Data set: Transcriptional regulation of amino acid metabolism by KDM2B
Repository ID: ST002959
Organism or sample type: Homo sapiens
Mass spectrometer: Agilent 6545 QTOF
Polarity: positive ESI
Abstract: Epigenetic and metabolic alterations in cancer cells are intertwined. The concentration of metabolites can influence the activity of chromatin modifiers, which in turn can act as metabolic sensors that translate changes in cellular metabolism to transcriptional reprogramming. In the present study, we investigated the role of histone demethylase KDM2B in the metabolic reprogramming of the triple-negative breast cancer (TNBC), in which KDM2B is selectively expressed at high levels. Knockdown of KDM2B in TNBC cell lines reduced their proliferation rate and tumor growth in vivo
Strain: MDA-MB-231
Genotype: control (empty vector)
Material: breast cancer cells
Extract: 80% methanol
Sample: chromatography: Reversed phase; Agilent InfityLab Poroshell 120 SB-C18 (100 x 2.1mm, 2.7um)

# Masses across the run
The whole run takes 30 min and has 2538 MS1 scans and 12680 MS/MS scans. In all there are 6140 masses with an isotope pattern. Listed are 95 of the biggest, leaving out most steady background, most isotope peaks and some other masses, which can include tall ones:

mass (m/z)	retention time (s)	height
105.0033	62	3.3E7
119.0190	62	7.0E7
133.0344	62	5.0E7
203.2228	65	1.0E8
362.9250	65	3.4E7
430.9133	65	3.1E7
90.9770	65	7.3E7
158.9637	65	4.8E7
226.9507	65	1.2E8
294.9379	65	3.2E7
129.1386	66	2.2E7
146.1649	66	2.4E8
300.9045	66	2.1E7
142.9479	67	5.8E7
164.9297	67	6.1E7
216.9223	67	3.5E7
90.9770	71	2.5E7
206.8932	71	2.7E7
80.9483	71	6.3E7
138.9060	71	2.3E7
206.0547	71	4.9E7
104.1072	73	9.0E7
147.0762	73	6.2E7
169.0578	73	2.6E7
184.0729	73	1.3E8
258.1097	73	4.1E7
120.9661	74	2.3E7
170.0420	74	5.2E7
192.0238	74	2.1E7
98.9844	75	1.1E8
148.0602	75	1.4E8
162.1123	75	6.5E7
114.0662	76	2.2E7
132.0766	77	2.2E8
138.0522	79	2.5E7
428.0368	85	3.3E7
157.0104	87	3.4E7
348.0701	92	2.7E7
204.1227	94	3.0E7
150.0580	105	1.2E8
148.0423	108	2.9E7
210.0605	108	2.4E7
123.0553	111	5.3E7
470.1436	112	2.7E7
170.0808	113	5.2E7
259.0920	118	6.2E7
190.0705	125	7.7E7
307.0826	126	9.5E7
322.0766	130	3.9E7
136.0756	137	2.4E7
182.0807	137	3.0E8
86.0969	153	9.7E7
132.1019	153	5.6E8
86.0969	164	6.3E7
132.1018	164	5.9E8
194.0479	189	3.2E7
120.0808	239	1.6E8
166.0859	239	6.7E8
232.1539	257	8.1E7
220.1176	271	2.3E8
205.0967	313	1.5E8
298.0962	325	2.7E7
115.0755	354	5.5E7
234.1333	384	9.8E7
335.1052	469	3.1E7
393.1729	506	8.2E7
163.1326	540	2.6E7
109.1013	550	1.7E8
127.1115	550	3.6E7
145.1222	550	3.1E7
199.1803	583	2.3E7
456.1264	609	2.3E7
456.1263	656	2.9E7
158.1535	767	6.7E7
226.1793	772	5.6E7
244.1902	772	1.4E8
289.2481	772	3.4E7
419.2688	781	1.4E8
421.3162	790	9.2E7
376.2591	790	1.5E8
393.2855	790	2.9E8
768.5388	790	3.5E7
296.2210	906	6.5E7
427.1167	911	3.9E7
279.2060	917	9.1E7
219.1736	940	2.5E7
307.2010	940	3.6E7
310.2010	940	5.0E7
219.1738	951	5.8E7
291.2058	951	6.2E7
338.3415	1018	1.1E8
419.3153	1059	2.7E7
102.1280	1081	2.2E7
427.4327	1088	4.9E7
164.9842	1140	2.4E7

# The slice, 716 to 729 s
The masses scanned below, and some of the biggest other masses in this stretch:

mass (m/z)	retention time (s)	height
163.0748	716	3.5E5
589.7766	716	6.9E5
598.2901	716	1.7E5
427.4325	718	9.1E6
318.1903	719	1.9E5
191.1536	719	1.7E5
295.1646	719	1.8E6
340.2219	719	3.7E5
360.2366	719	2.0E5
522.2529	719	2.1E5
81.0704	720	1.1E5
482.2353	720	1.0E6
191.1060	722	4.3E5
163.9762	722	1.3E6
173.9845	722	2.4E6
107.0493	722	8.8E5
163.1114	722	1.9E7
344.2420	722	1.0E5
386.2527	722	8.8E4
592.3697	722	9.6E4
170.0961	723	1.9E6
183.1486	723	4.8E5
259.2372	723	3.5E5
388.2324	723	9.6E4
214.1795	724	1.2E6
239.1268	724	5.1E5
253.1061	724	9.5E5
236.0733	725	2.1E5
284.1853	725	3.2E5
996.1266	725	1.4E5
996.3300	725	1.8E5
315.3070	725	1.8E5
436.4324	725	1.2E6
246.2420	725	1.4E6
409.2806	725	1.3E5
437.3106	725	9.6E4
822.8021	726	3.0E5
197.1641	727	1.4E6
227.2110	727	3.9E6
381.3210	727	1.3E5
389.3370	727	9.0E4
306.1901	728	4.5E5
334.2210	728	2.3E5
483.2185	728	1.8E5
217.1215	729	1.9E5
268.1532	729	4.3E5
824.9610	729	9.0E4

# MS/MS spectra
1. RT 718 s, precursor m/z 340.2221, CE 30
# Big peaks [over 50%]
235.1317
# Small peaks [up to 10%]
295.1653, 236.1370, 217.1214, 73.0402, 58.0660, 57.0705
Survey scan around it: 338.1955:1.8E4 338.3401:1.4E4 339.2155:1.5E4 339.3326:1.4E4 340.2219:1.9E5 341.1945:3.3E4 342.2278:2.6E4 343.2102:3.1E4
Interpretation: Best formula C17H29N3O4 as [M+H]+; not identified further.
Peaks:
- m/z 57.0705 C4H9+
- m/z 58.0660 C3H8N+
- m/z 73.0402 C2H5N2O+
- m/z 235.1317 C12H17N3O2+•

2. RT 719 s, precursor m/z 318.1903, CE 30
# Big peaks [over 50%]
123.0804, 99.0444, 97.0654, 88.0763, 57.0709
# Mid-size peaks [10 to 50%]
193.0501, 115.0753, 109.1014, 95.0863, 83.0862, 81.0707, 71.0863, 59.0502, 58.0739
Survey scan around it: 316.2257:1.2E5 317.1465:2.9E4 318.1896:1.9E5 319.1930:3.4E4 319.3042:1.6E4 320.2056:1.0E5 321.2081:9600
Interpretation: Composition C15H28NO6+; not identified further.
Peaks:
- m/z 57.0709 C4H9+
- m/z 59.0502 C3H7O+
- m/z 71.0863 C5H11+
- m/z 81.0707 C6H9+
- m/z 83.0862 C6H11+
- m/z 88.0763 C4H10NO+
- m/z 95.0863 C7H11+
- m/z 97.0654 C6H9O+
- m/z 99.0444 C5H7O2+
- m/z 109.1014 C8H13+
- m/z 115.0753 C6H11O2+
- m/z 123.0804 C8H11O+

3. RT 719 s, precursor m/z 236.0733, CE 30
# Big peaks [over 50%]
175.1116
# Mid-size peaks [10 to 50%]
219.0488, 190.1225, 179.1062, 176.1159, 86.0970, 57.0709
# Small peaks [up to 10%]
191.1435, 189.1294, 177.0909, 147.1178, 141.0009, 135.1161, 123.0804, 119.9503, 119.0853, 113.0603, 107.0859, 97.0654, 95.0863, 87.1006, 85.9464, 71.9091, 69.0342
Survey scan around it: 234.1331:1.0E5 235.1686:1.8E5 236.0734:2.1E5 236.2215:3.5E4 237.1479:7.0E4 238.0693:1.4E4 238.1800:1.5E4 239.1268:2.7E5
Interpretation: Composition C12H14NO2S+; not identified further. Another ion of the same compound would help confirm this.

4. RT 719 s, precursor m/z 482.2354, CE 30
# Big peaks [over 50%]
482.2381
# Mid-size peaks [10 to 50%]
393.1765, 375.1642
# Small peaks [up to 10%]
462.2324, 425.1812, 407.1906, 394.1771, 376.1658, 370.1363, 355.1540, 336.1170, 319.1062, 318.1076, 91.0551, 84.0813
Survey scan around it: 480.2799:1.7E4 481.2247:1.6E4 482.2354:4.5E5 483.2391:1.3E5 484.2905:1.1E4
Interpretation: Ion formula probably C26H30F2N5O2+.
Peaks:
- m/z 370.1363 C20H18F2N3O2+
- m/z 375.1642 C19H21F2N4O2+
- m/z 393.1765 C22H21F2N5+•
- m/z 462.2324 C26H29FN5O2+ (HF lost)
- m/z 482.2381 C26H30F2N5O2+ precursor
Possible structures for C26H29F2N5O2 [M+H]+ (probability):
- CC1CN(c2c(F)c(N)c3c(=O)c(C(=O)NCc4ccccc4)cn(C4CC4)c3c2F)CC(C)N1 (in silico) 0.16
- none of these 0.84

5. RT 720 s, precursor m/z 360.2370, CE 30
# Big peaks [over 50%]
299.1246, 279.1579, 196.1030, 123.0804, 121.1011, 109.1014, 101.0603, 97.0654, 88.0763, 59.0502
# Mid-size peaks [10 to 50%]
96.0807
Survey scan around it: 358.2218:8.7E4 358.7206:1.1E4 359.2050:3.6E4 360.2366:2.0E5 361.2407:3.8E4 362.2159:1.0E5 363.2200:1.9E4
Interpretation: Ion formula probably C18H34NO6+.
Peaks:
- m/z 59.0502 C3H7O+
- m/z 88.0763 C4H10NO+
- m/z 96.0807 C6H10N+
- m/z 97.0654 C6H9O+
- m/z 101.0603 C5H9O2+
- m/z 109.1014 C8H13+
- m/z 121.1011 C9H13+
- m/z 123.0804 C8H11O+

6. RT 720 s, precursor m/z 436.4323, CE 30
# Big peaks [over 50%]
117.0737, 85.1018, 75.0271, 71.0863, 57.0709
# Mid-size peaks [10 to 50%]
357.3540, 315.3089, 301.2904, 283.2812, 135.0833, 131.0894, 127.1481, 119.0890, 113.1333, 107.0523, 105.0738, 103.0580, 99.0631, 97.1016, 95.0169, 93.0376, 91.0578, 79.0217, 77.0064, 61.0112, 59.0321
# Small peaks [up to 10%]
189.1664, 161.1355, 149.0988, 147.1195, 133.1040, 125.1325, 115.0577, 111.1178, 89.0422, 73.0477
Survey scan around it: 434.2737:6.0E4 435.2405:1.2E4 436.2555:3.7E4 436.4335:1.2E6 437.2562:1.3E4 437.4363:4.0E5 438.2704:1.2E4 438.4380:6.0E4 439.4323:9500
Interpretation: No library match. No confident formula. By mass alone: 127.1481 C9H19+, 125.1325 C9H17+, 113.1333 C8H17+, 97.1016 C7H13+, 85.1018 C6H13+.

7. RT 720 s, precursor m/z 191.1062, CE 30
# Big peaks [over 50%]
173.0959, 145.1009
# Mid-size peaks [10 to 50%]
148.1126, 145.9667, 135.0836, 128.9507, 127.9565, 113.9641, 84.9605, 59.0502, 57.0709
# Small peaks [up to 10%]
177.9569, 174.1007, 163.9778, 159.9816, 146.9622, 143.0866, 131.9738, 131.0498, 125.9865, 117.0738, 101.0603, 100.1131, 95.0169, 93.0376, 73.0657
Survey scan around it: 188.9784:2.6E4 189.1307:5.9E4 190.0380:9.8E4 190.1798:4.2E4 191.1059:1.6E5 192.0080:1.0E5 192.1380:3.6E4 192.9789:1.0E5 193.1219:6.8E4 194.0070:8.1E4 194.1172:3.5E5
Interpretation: Composition C12H15O2+; not identified further.
Peaks:
- m/z 57.0709 C4H9+
- m/z 59.0502 C3H7O+
- m/z 73.0657 C4H9O+
- m/z 131.0498 C9H7O+ (C3H8O lost)
- m/z 145.1009 C11H13+ (CH2O2 lost)
- m/z 173.0959 C12H13O+ (H2O lost)
Possible structures for C12H14O2 [M+H]+ (probability):
- Butylphthalide, CCCCC1OC(=O)c2ccccc21 0.26
- none of these 0.74

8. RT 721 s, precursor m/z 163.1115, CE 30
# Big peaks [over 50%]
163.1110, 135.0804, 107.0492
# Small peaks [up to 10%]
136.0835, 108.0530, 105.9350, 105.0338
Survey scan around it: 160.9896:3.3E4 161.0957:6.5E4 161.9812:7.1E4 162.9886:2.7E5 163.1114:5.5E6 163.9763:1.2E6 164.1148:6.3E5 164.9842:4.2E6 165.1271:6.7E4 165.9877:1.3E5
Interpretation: Reads as inorganic or metal-containing ion. A better scan would help confirm this.

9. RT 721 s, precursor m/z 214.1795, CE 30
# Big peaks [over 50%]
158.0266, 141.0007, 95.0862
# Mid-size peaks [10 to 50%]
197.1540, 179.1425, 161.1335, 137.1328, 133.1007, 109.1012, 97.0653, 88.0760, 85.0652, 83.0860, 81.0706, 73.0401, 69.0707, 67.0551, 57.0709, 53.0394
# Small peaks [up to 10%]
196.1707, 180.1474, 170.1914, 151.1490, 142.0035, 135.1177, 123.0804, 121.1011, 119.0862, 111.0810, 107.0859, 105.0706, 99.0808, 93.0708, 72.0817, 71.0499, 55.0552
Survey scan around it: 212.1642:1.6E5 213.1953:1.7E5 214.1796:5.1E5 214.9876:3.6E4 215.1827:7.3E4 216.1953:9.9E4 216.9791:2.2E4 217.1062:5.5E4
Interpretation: C12H24NO2+; most likely C12H20O2 as [M+NH4]+. No structure assigned.
Peaks:
- m/z 53.0394 C4H5+
- m/z 55.0552 C4H7+
- m/z 57.0709 C4H9+
- m/z 67.0551 C5H7+
- m/z 69.0707 C5H9+
- m/z 71.0499 C4H7O+
- m/z 81.0706 C6H9+
- m/z 83.0860 C6H11+
- m/z 85.0652 C5H9O+
- m/z 93.0708 C7H9+
- m/z 95.0862 C7H11+
- m/z 97.0653 C6H9O+
- m/z 99.0808 C6H11O+
- m/z 105.0706 C8H9+
- m/z 107.0859 C8H11+
- m/z 109.1012 C8H13+
- m/z 111.0810 C7H11O+
- m/z 119.0862 C9H11+
- m/z 121.1011 C9H13+
- m/z 133.1007 C10H13+
- m/z 135.1177 C10H15+
- m/z 137.1328 C10H17+ (C2H7NO2 lost)
- m/z 151.1490 C11H19+ (CH5NO2 lost)
- m/z 161.1335 C12H17+ (2 H2O + NH3 lost)
- m/z 170.1914 C11H24N+ (CO2 lost)
- m/z 196.1707 C12H22NO+ (H2O lost)
- m/z 197.1540 C12H21O2+ (NH3 lost)

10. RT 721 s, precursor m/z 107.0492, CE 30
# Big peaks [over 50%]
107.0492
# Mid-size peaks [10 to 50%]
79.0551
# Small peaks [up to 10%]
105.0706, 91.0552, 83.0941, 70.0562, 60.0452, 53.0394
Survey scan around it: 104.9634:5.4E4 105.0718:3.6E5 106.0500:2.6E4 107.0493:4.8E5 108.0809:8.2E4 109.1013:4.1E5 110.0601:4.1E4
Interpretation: Composition C7H7O+; not identified further.
Peaks:
- m/z 53.0394 C4H5+ (C3H2O lost)
- m/z 79.0551 C6H7+ (CO lost)
- m/z 107.0492 C7H7O+ precursor

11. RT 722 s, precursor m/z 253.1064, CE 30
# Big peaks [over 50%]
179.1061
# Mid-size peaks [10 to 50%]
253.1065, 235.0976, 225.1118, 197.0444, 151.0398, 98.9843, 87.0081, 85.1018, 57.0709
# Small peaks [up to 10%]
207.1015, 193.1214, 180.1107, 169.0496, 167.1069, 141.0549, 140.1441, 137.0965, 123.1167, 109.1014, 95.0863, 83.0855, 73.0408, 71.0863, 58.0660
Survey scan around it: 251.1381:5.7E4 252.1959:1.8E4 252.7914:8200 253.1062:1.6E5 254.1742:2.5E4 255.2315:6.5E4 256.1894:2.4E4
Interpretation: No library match. No confident formula. Mass differences fit H2O to 235.0976, CO to 225.1118, C4H8 to 197.0444, C2H2O3 to 179.1061. By mass alone: 141.0549 C7H9O3+, 137.0965 C9H13O+, 109.1014 C8H13+, 95.0863 C7H11+, 87.0081 C3H3O3+, 85.1018 C6H13+.

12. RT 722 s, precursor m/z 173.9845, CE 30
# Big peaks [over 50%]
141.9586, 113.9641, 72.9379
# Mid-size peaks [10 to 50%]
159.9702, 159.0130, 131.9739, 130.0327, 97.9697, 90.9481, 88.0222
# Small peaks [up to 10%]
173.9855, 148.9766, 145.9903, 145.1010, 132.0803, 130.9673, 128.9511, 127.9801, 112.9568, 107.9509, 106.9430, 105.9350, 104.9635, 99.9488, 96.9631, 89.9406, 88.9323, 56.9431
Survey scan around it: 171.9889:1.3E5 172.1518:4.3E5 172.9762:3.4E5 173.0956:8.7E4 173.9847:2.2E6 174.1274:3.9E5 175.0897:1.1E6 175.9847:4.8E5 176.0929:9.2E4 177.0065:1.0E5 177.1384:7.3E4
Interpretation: Reads as inorganic or metal-containing ion.

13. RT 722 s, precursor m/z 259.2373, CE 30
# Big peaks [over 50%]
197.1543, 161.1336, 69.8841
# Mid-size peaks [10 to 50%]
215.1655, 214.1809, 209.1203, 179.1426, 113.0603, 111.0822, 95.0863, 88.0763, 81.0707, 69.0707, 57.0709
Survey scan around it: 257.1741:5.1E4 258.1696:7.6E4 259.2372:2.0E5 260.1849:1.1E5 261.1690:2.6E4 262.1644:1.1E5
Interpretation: Ion formula probably C14H31N2O2+. A better scan would help confirm this. Some main peaks are unassigned, so the spectrum may be mixed.

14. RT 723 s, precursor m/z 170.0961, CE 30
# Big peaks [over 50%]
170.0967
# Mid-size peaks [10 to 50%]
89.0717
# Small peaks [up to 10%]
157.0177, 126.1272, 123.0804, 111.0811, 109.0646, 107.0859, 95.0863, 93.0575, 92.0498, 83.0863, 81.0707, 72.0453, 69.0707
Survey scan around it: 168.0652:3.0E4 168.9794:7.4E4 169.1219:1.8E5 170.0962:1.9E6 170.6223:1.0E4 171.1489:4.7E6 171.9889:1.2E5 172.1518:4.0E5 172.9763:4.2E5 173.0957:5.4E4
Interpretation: Composition C12H12N+; not identified further.

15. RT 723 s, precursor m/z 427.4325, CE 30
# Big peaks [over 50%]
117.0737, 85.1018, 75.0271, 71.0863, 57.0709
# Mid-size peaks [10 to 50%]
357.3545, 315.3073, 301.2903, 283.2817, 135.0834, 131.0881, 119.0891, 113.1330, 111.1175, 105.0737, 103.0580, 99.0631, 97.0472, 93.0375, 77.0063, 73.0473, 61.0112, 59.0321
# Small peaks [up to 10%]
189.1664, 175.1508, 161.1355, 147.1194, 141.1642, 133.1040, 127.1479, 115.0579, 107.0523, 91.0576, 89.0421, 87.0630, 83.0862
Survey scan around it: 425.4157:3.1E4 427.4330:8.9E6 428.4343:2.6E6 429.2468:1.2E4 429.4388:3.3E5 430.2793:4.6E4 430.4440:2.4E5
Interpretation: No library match. No confident formula. By mass alone: 141.1642 C10H21+, 113.1330 C8H17+, 111.1175 C8H15+, 85.1018 C6H13+, 83.0862 C6H11+.

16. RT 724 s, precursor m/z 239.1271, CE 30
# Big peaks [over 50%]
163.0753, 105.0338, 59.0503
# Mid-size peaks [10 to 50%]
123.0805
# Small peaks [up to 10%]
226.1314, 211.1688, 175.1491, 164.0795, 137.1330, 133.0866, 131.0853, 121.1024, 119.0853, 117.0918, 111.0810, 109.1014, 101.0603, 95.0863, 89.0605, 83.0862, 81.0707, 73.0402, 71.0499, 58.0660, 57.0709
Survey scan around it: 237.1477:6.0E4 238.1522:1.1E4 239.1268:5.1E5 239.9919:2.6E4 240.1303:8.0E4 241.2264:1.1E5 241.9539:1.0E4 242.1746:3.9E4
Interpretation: C13H19O4+; most likely C13H18O4 as [M+H]+. No structure assigned.
Peaks:
- m/z 57.0709 C4H9+
- m/z 59.0503 C3H7O+
- m/z 81.0707 C6H9+
- m/z 83.0862 C6H11+
- m/z 89.0605 C4H9O2+
- m/z 95.0863 C7H11+
- m/z 101.0603 C5H9O2+
- m/z 105.0338 C7H5O+
- m/z 109.1014 C8H13+
- m/z 121.1024 C9H13+
- m/z 123.0805 C8H11O+
- m/z 133.0866 C6H13O3+
- m/z 137.1330 C10H17+
- m/z 163.0753 C10H11O2+ (C3H8O2 lost)
Possible structures for C13H18O4 [M+H]+ (probability):
- 2-[2-(2-methoxyethoxy)ethoxy]-1-phenylethanone, COCCOCCOCC(=O)c1ccccc1 0.14
- 1-(2-hydroxypropoxy)propan-2-yl benzoate, CC(O)COCC(C)OC(=O)c1ccccc1 0.09
- none of these 0.77

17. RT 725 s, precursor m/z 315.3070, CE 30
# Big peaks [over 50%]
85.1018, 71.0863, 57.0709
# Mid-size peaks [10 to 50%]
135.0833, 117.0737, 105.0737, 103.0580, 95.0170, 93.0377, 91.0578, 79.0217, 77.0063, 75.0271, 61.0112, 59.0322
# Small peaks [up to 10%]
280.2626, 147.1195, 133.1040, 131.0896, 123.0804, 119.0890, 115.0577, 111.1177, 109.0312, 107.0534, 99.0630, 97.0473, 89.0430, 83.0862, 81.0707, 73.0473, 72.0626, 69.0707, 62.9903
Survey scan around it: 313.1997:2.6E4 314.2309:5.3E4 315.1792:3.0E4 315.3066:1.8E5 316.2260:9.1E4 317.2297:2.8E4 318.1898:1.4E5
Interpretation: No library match. No confident formula. By mass alone: 111.1177 C8H15+, 85.1018 C6H13+, 83.0862 C6H11+.

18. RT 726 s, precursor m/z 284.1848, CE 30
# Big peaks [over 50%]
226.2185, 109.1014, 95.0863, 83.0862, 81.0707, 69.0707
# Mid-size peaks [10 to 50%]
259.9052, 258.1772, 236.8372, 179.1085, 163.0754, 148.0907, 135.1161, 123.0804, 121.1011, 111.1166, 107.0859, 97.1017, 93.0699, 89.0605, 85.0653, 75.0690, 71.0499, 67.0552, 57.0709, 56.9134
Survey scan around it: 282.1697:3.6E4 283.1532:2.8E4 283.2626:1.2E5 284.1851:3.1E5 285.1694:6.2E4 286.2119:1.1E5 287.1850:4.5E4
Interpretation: C15H26NO4+; most likely C15H22O4 as [M+NH4]+. No structure assigned.
Peaks:
- m/z 57.0709 C4H9+
- m/z 67.0552 C5H7+
- m/z 69.0707 C5H9+
- m/z 71.0499 C4H7O+
- m/z 81.0707 C6H9+
- m/z 83.0862 C6H11+
- m/z 85.0653 C5H9O+
- m/z 93.0699 C7H9+
- m/z 95.0863 C7H11+
- m/z 97.1017 C7H13+
- m/z 107.0859 C8H11+
- m/z 109.1014 C8H13+
- m/z 111.1166 C8H15+
- m/z 121.1011 C9H13+
- m/z 123.0804 C8H11O+

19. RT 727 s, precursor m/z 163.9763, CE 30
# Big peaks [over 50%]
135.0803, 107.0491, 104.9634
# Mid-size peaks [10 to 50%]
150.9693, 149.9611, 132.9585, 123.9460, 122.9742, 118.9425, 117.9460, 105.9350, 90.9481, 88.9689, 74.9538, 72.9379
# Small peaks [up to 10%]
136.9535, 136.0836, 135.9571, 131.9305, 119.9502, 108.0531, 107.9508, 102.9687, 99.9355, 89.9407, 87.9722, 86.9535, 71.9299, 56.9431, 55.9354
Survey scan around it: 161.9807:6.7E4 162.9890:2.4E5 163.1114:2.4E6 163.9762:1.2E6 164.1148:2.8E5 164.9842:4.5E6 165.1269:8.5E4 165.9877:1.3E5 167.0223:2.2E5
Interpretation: Reads as inorganic or metal-containing ion.

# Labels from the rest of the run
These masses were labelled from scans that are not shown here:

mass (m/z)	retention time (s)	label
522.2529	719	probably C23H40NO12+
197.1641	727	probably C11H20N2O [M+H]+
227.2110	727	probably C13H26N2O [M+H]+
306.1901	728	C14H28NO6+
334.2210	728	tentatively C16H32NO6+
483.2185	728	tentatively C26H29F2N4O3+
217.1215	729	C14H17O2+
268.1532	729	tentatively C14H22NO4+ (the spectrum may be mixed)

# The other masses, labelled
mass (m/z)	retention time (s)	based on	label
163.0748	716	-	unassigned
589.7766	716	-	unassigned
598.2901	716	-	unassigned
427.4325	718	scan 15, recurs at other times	unassigned (perhaps background, or a peak's tail)
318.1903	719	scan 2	C15H28NO6+
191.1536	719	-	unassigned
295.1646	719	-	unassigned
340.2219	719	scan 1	probably C17H29N3O4 [M+H]+
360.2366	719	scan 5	tentatively C18H34NO6+
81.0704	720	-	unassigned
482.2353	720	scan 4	tentatively C26H30F2N5O2+
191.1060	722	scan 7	C12H15O2+
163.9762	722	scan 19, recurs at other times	probably an inorganic or metal-containing ion (perhaps background, or a peak's tail)
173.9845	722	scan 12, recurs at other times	probably an inorganic or metal-containing ion (perhaps background, or a peak's tail)
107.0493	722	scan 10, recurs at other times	C7H7O+ (perhaps background, or a peak's tail)
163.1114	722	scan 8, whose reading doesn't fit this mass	unassigned
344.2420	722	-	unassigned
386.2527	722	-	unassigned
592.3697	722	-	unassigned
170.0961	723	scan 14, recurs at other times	probably C12H12N+ (perhaps background, or a peak's tail)
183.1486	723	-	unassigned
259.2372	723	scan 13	tentatively C14H31N2O2+ (the spectrum may be mixed)
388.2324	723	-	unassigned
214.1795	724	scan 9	probably C12H20O2 [M+NH4]+
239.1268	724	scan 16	probably C13H18O4 [M+H]+
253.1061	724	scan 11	unassigned
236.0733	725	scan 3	probably C12H14NO2S+
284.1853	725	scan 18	probably C15H22O4 [M+NH4]+
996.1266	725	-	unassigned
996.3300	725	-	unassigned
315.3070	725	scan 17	unassigned
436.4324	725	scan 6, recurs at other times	unassigned (perhaps background, or a peak's tail)
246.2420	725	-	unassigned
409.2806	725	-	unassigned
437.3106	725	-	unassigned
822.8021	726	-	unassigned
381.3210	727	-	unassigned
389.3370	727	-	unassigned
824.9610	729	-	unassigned